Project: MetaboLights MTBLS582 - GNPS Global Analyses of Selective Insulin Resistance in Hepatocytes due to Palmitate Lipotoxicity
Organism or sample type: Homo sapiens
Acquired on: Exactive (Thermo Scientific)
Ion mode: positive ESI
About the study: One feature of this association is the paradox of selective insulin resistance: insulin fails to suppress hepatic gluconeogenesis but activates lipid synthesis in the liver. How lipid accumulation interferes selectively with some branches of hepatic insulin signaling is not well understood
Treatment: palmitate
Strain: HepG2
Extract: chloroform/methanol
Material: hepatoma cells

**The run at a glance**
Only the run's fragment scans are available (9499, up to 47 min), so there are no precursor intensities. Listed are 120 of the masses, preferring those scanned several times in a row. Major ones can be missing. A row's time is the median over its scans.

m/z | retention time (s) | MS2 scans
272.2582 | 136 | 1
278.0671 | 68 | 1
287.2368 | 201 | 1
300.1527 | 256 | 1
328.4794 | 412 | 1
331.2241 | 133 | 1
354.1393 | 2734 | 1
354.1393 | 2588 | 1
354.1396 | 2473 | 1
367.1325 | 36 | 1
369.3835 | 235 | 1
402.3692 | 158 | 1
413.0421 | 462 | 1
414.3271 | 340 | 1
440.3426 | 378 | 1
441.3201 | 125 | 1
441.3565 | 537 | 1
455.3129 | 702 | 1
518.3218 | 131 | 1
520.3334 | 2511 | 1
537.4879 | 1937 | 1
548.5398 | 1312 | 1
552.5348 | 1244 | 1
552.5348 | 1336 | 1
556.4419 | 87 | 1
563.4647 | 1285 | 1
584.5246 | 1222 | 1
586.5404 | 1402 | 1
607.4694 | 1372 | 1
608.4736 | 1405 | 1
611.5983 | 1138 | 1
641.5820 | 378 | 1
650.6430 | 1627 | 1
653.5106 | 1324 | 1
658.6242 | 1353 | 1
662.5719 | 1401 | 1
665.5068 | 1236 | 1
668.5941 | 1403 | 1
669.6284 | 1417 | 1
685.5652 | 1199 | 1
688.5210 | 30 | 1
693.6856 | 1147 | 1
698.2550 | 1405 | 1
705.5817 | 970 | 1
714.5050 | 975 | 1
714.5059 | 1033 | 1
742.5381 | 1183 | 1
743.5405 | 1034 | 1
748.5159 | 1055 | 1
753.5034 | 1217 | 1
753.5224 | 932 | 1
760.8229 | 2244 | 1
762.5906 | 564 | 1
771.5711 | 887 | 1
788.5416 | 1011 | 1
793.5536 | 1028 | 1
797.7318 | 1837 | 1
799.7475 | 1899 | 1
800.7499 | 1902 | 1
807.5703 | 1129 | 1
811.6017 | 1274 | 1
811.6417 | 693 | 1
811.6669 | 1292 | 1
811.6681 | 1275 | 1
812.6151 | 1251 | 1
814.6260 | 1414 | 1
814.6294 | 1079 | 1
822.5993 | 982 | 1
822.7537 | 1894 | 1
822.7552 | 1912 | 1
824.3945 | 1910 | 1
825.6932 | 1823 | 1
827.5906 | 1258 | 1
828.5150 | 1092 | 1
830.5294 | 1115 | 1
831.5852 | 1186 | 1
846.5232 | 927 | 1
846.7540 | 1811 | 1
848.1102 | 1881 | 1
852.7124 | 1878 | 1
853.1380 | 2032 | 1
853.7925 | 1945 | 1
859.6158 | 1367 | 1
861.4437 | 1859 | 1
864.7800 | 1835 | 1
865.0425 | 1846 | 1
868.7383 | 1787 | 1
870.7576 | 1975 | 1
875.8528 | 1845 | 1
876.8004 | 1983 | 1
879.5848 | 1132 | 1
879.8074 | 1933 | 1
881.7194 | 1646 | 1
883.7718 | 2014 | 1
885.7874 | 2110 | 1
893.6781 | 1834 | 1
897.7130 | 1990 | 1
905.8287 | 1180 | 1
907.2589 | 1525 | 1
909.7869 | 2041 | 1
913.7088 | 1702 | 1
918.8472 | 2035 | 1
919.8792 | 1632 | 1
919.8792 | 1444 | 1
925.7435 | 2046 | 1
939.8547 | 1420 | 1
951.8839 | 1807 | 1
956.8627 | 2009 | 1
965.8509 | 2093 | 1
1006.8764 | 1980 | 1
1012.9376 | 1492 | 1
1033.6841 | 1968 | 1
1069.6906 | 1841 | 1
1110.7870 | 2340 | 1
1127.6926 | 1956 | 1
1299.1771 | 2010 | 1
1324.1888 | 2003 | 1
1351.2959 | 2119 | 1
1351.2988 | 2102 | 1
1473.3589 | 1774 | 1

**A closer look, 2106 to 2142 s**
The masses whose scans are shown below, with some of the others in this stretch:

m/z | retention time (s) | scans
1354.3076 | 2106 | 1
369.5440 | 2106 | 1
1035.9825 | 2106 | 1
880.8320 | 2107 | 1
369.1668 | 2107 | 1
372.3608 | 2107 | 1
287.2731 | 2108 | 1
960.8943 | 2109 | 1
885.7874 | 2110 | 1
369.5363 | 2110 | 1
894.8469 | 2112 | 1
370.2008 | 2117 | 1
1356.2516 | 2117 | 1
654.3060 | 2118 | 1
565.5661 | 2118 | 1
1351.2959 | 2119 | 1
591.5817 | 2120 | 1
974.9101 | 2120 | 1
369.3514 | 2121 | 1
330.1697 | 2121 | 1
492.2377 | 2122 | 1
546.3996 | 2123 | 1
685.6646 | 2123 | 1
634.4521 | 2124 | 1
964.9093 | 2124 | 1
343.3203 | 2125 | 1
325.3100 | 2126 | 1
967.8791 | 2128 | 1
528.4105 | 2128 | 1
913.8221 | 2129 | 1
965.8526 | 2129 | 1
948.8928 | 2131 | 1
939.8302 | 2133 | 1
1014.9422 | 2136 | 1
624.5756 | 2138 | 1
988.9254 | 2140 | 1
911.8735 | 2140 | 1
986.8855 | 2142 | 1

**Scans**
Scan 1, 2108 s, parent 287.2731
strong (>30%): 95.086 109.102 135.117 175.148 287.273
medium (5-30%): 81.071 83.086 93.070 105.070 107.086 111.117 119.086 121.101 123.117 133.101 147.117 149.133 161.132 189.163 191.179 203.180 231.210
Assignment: The ion is C21H35+. (p = 0.99).
Fragment ions:
- 81.071 C6H9+
- 83.086 C6H11+
- 93.070 C7H9+
- 95.086 C7H11+
- 105.070 C8H9+
- 107.086 C8H11+
- 109.102 C8H13+
- 111.117 C8H15+
- 119.086 C9H11+
- 121.101 C9H13+
- 123.117 C9H15+
- 133.101 C10H13+
- 135.117 C10H15+
- 147.117 C11H15+
- 149.133 C11H17+
- 161.132 C12H17+
- 175.148 C13H19+
- 191.179 C14H23+ (loss of C7H12)
- 203.180 C15H23+ (loss of C6H12)
- 287.273 precursor

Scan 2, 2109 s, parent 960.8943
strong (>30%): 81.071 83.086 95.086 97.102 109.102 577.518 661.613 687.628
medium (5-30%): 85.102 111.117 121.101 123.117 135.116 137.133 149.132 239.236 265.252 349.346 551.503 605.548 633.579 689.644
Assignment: [M+NH4]+ of TG 58:2, C61H114O6 (rule-based lipid annotation).
Fragment ions:
- 81.071 C6H9+
- 83.086 C6H11+
- 85.102 C6H13+
- 95.086 C7H11+
- 97.102 C7H13+
- 109.102 C8H13+
- 111.117 C8H15+
- 121.101 C9H13+
- 123.117 C9H15+
- 135.116 C10H15+
- 137.133 C10H17+
- 149.132 C11H17+

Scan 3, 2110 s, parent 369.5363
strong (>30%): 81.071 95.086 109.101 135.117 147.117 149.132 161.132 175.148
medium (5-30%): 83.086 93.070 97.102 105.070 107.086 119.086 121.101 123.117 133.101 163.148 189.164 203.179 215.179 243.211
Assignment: By mass alone: 123.117 C9H15+, 121.101 C9H13+, 119.086 C9H11+, 109.101 C8H13+, 107.086 C8H11+, 105.070 C8H9+, 97.102 C7H13+, 95.086 C7H11+, 93.070 C7H9+, 83.086 C6H11+, 81.071 C6H9+. No confident formula. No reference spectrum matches.

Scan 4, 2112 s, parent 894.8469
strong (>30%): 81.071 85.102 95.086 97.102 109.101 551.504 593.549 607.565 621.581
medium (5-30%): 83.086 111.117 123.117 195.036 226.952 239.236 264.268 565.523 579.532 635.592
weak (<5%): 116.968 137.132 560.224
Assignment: triacylglycerol; TG 53:0; C56H108O6; [M+NH4]+.
Fragment ions:
- 81.071 C6H9+
- 83.086 C6H11+
- 85.102 C6H13+
- 95.086 C7H11+
- 97.102 C7H13+
- 109.101 C8H13+
- 111.117 C8H15+
- 123.117 C9H15+
- 137.132 C10H17+
- 551.504 C35H67O4+
- 565.523 C36H69O4+

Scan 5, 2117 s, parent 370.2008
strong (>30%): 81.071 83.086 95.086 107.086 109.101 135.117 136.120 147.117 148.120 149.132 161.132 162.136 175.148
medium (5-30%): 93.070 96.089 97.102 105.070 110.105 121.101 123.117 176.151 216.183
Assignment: By mass alone: 123.117 C9H15+, 121.101 C9H13+, 109.101 C8H13+, 107.086 C8H11+, 105.070 C8H9+, 97.102 C7H13+, 95.086 C7H11+, 93.070 C7H9+, 83.086 C6H11+, 81.071 C6H9+. No confident formula. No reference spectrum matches.

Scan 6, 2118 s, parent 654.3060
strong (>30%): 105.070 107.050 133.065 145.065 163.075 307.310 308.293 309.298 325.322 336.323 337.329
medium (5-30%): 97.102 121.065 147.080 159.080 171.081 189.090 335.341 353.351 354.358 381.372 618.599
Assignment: Likely formula C39H40O8 ([M+NH4]+, ion C39H44NO8+).

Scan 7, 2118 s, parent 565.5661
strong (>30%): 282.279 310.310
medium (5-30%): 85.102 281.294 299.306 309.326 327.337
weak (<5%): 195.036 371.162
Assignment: Ion formula probably C36H73N2O2+. This spectrum alone may not be enough to confirm it.

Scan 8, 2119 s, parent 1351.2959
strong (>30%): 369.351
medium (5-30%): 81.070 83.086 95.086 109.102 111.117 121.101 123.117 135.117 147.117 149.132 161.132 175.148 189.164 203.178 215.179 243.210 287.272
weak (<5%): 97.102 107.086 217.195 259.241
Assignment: By mass alone: 147.117 C11H15+, 135.117 C10H15+, 123.117 C9H15+, 121.101 C9H13+, 111.117 C8H15+, 109.102 C8H13+, 95.086 C7H11+, 83.086 C6H11+, 81.070 C6H9+. No confident formula. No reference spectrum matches.

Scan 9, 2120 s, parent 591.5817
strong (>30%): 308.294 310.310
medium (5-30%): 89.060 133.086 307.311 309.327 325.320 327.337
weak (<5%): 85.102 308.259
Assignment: Ion formula probably C38H75N2O2+. This ion alone may not settle the call.

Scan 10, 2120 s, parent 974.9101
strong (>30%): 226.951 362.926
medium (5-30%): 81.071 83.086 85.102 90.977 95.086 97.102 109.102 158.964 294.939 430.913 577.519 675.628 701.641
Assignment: The ion is C62H120NO6+. Much of the strong signal is not assigned to this ion.

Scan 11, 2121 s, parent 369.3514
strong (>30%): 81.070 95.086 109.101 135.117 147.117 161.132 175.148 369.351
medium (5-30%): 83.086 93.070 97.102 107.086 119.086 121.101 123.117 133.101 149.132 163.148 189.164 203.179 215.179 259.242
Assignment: Tentatively 5-beta-cholestan-3-beta,6-beta-diol, CC(C)CCCC(C)C1CCC2C3CC(O)C4CC(O)CCC4(C)C3CCC12C or a related isomer (C27H48O2, [M+H-2H2O]+). (p = 0.68). Class: Steroids and steroid derivatives.
Fragment ions:
- 81.070 C6H9+
- 83.086 C6H11+
- 93.070 C7H9+
- 95.086 C7H11+
- 97.102 C7H13+
- 107.086 C8H11+
- 109.101 C8H13+
- 119.086 C9H11+
- 121.101 C9H13+
- 123.117 C9H15+
- 133.101 C10H13+
- 135.117 C10H15+
- 147.117 C11H15+
- 149.132 C11H17+
- 161.132 C12H17+
- 163.148 C12H19+
- 175.148 C13H19+
- 189.164 C14H21+
- 215.179 C16H23+
- 369.351 precursor

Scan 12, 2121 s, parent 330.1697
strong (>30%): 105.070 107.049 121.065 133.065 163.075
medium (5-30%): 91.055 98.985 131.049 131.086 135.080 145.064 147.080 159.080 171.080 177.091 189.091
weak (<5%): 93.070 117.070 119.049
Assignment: Tentatively c1cc(OCC2CO2)ccc1Cc1ccc(OCC2CO2)cc1 or a related isomer (C19H20O4, [M+NH4]+). (p = 0.57). Class: Benzene and substituted derivatives.
Fragment ions:
- 91.055 C7H7+
- 105.070 C8H9+
- 107.049 C7H7O+
- 121.065 C8H9O+
- 131.049 C9H7O+
- 131.086 C10H11+
- 133.065 C9H9O+
- 135.080 C9H11O+
- 145.064 C10H9O+
- 147.080 C10H11O+
- 159.080 C11H11O+
- 163.075 C10H11O2+
- 171.080 C12H11O+
- 177.091 C11H13O2+
- 189.091 C12H13O2+
Ranked candidates for C19H20O4 [M+NH4]+:
- c1cc(OCC2CO2)ccc1Cc1ccc(OCC2CO2)cc1, p=0.18
- c1ccc(OCC2CO2)c(Cc2ccccc2OCC2CO2)c1, p=0.12
- c1ccc(OCC2CO2)c(Cc2ccc(OCC3CO3)cc2)c1, p=0.07
- something else, p=0.63

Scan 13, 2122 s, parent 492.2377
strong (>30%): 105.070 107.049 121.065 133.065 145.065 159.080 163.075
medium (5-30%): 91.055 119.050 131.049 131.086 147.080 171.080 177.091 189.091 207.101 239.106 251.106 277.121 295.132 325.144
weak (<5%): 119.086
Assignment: Likely formula C29H30O6 ([M+NH4]+, ion C29H34NO6+). (p = 0.98). Class: Benzene and substituted derivatives.
Fragment ions:
- 91.055 C7H7+
- 105.070 C8H9+
- 107.049 C7H7O+
- 119.050 C8H7O+
- 121.065 C8H9O+
- 131.049 C9H7O+
- 131.086 C10H11+
- 133.065 C9H9O+
- 145.065 C10H9O+
- 147.080 C10H11O+
- 159.080 C11H11O+
- 163.075 C10H11O2+
- 171.080 C12H11O+
- 177.091 C11H13O2+
- 189.091 C12H13O2+
- 325.144 C20H21O4+
Ranked candidates for C29H30O6 [M+NH4]+:
- c1ccc(OCC2CO2)c(Cc2cccc(Cc3ccccc3OCC3CO3)c2OCC2CO2)c1, p=0.09
- CC(c1ccc(OCC2CO2)cc1)(c1ccc(OCC2CO2)cc1)c1ccc(OCC2CO2)cc1, p=0.06
- c1cc(OCC2CO2)ccc1Cc1ccc(Cc2ccc(OCC3CO3)cc2)c(OCC2CO2)c1, p=0.04
- something else, p=0.81

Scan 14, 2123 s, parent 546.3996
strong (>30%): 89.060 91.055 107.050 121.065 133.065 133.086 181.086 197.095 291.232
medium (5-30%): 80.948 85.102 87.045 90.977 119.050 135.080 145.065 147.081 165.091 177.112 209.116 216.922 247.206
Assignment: Likely formula C29H52O8 ([M+NH4]+, ion C29H56NO8+). (p = 0.99). Class: Phenol ethers.
Fragment ions:
- 85.102 C6H13+
- 87.045 C4H7O2+
- 91.055 C7H7+
- 107.050 C7H7O+
- 119.050 C8H7O+
- 121.065 C8H9O+
- 133.065 C9H9O+
- 145.065 C10H9O+
- 147.081 C10H11O+
- 165.091 C10H13O2+
- 181.086 C10H13O3+
Ranked candidates for C29H52O8 [M+NH4]+:
- CCCCCCCCCc1ccc(OCCOCCOCCOCCOCCOCCOCCO)cc1, p=0.45
- CCCCCCCCCc1ccccc1OCCOCCOCCOCCOCCOCCOCCO, p=0.21
- something else, p=0.34

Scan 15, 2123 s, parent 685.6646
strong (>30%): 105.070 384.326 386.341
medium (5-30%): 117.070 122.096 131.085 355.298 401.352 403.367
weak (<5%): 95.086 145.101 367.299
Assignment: By mass alone: 122.096 C8H12N+, 117.070 C9H9+, 105.070 C8H9+. No confident formula. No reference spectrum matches.

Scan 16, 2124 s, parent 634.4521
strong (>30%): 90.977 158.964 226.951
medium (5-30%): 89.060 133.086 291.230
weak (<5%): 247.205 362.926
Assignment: The ion is C33H64NO10+. Much of the strong signal is not assigned to this ion.

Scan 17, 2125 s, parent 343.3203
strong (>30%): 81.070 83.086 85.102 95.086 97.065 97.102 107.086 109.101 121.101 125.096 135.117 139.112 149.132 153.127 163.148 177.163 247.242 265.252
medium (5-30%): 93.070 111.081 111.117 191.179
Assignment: Likely formula C21H42O3 ([M+H]+, ion C21H43O3+). (p = 0.99). Class: Fatty Acyls.
Fragment ions:
- 81.070 C6H9+
- 83.086 C6H11+
- 85.102 C6H13+
- 93.070 C7H9+
- 95.086 C7H11+
- 97.065 C6H9O+
- 97.102 C7H13+
- 107.086 C8H11+
- 109.101 C8H13+
- 111.081 C7H11O+
- 111.117 C8H15+
- 121.101 C9H13+
- 125.096 C8H13O+
- 135.117 C10H15+
- 139.112 C9H15O+
- 149.132 C11H17+
- 153.127 C10H17O+
- 163.148 C12H19+
- 177.163 C13H21+

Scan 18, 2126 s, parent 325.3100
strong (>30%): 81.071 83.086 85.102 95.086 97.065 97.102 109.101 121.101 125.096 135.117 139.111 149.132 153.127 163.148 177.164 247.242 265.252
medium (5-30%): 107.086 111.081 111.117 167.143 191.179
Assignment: By mass alone: 125.096 C8H13O+, 121.101 C9H13+, 111.117 C8H15+, 111.081 C7H11O+, 109.101 C8H13+, 107.086 C8H11+, 97.102 C7H13+, 97.065 C6H9O+, 95.086 C7H11+, 85.102 C6H13+, 83.086 C6H11+, 81.071 C6H9+. No confident formula. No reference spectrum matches.

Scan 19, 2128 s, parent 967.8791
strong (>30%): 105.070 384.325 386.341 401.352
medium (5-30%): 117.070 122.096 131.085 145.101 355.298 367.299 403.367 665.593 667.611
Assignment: By mass alone: 131.085 C10H11+, 117.070 C9H9+, 105.070 C8H9+. No confident formula. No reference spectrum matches.

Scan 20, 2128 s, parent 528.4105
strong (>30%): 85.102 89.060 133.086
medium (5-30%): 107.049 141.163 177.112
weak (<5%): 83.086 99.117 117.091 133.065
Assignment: Tentatively CCCCCCCCCCOCCOCCOCCOCCOCCOCCOCCOCCO or a related isomer (C26H54O9, [M+NH4]+). (p = 0.52). Class: Organooxygen compounds.
Fragment ions:
- 83.086 C6H11+
- 85.102 C6H13+
- 89.060 C4H9O2+
- 107.049 C7H7O+
- 133.086 C6H13O3+
- 177.112 C8H17O4+
Ranked candidates for C26H54O9 [M+NH4]+:
- CCCCCCCCCCOCCOCCOCCOCCOCCOCCOCCOCCO, p=0.47
- CC(C)CCCCCCCOCCOCCOCCOCCOCCOCCOCCOCCO, p=0.08
- CCCCCC(CCC)COCCOCCOCCOCCOCCOCCOCCOCCO, p=0.04
- something else, p=0.41

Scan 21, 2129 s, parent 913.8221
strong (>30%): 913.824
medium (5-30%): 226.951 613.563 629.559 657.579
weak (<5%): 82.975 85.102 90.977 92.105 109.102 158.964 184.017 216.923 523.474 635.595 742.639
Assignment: Ion formula probably C57H110NaO6+. This ion alone may not settle the call.

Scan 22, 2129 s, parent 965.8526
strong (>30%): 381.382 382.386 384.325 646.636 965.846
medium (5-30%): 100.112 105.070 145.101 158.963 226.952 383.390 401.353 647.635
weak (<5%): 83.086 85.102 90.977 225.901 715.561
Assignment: By mass alone: 105.070 C8H9+, 100.112 C6H14N+, 83.086 C6H11+. No confident formula. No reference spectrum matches.

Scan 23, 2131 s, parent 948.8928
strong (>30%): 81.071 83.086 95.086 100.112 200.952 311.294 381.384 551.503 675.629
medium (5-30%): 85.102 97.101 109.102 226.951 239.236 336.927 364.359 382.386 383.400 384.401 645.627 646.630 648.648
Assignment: The ion is best explained as C60H118NO6+.
Fragment ions:
- 81.071 C6H9+
- 83.086 C6H11+
- 85.102 C6H13+
- 95.086 C7H11+
- 97.101 C7H13+
- 100.112 C6H14N+
- 109.102 C8H13+
- 364.359 C24H46NO+

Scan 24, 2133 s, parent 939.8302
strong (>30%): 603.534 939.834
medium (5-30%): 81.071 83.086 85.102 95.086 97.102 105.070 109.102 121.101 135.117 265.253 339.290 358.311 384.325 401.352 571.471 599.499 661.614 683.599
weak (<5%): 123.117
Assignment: By mass alone: 121.101 C9H13+, 109.102 C8H13+, 105.070 C8H9+, 97.102 C7H13+, 95.086 C7H11+, 85.102 C6H13+, 83.086 C6H11+, 81.071 C6H9+. No confident formula. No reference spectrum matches.

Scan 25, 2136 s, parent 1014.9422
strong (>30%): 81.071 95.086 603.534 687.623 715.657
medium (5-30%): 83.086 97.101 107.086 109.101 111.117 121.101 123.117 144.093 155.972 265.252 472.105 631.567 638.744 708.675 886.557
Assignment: The ion is C65H124NO6+.

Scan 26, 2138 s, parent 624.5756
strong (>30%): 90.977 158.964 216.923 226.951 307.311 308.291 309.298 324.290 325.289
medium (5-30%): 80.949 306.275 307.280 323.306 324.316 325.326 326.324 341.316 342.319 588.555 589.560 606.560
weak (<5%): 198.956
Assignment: The ion is C38H75N2O4+. The selected precursor is its M+1 isotope peak.

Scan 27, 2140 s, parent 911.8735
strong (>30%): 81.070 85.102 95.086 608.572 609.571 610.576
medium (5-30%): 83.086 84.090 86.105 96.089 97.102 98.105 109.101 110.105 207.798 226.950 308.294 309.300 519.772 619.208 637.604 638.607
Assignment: By mass alone: 109.101 C8H13+, 97.102 C7H13+, 95.086 C7H11+, 85.102 C6H13+, 83.086 C6H11+, 81.070 C6H9+. No confident formula. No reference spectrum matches.

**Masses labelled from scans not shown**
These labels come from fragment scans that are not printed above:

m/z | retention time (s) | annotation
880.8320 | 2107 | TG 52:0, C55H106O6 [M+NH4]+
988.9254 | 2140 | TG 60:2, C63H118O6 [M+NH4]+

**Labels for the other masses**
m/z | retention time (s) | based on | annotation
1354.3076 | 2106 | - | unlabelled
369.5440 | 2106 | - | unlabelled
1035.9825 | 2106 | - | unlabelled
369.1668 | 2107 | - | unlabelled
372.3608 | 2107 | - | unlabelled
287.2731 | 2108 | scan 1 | C21H35+
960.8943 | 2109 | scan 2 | TG 58:2, C61H114O6 [M+NH4]+
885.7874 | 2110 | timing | probably [M+Na]+ of the molecule that gives 880.8320 (TG 52:0)
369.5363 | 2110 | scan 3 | unlabelled
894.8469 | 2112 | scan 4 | TG 53:0, C56H108O6 [M+NH4]+
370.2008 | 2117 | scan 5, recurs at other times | unlabelled (perhaps background, or a peak's tail)
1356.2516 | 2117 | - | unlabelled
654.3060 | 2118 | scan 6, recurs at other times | probably C39H40O8 [M+NH4]+ (perhaps background, or a peak's tail)
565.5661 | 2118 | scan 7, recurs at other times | tentatively C36H73N2O2+ (perhaps background, or a peak's tail)
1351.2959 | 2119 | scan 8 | unlabelled
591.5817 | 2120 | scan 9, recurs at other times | tentatively C38H75N2O2+ (perhaps background, or a peak's tail)
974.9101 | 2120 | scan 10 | probably C62H120NO6+ (the spectrum may be mixed)
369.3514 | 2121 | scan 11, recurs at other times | tentatively 5-beta-cholestan-3-beta,6-beta-diol or an isomer, C27H48O2 [M+H-2H2O]+ (perhaps background, or a peak's tail)
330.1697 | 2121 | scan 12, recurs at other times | tentatively c1cc(OCC2CO2)ccc1Cc1ccc(OCC2CO2)cc1 or an isomer, C19H20O4 [M+NH4]+, usually a lab contaminant (perhaps background, or a peak's tail)
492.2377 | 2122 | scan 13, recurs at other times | probably C29H30O6 [M+NH4]+ (perhaps background, or a peak's tail)
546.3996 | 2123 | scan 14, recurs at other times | probably C29H52O8 [M+NH4]+ (perhaps background, or a peak's tail)
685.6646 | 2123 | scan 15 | unlabelled
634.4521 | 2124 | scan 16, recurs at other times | probably C33H64NO10+ (the spectrum may be mixed) (perhaps background, or a peak's tail)
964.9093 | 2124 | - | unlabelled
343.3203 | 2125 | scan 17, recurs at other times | probably C21H42O3 [M+H]+ (perhaps background, or a peak's tail)
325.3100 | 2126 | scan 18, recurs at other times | unlabelled (perhaps background, or a peak's tail)
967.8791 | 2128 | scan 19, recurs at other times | unlabelled (perhaps background, or a peak's tail)
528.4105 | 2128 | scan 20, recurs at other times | tentatively CCCCCCCCCCOCCOCCOCCOCCOCCOCCOCCOCCO or an isomer, C26H54O9 [M+NH4]+, usually a lab contaminant (perhaps background, or a peak's tail)
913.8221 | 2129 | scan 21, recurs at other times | tentatively C57H110NaO6+ (perhaps background, or a peak's tail)
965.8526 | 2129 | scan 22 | unlabelled
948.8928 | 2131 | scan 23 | C60H118NO6+
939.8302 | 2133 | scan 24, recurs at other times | unlabelled (perhaps background, or a peak's tail)
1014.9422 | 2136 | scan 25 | probably C65H124NO6+
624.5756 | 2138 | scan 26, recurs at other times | perhaps an isotope peak of C38H75N2O4+ (perhaps background, or a peak's tail)
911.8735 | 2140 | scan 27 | unlabelled
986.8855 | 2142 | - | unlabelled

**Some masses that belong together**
- At 2107 s, 2 masses probably come from one molecule, TG 52:0 (C55H106O6): 880.8320 [M+NH4]+ and 885.7874 [M+Na]+.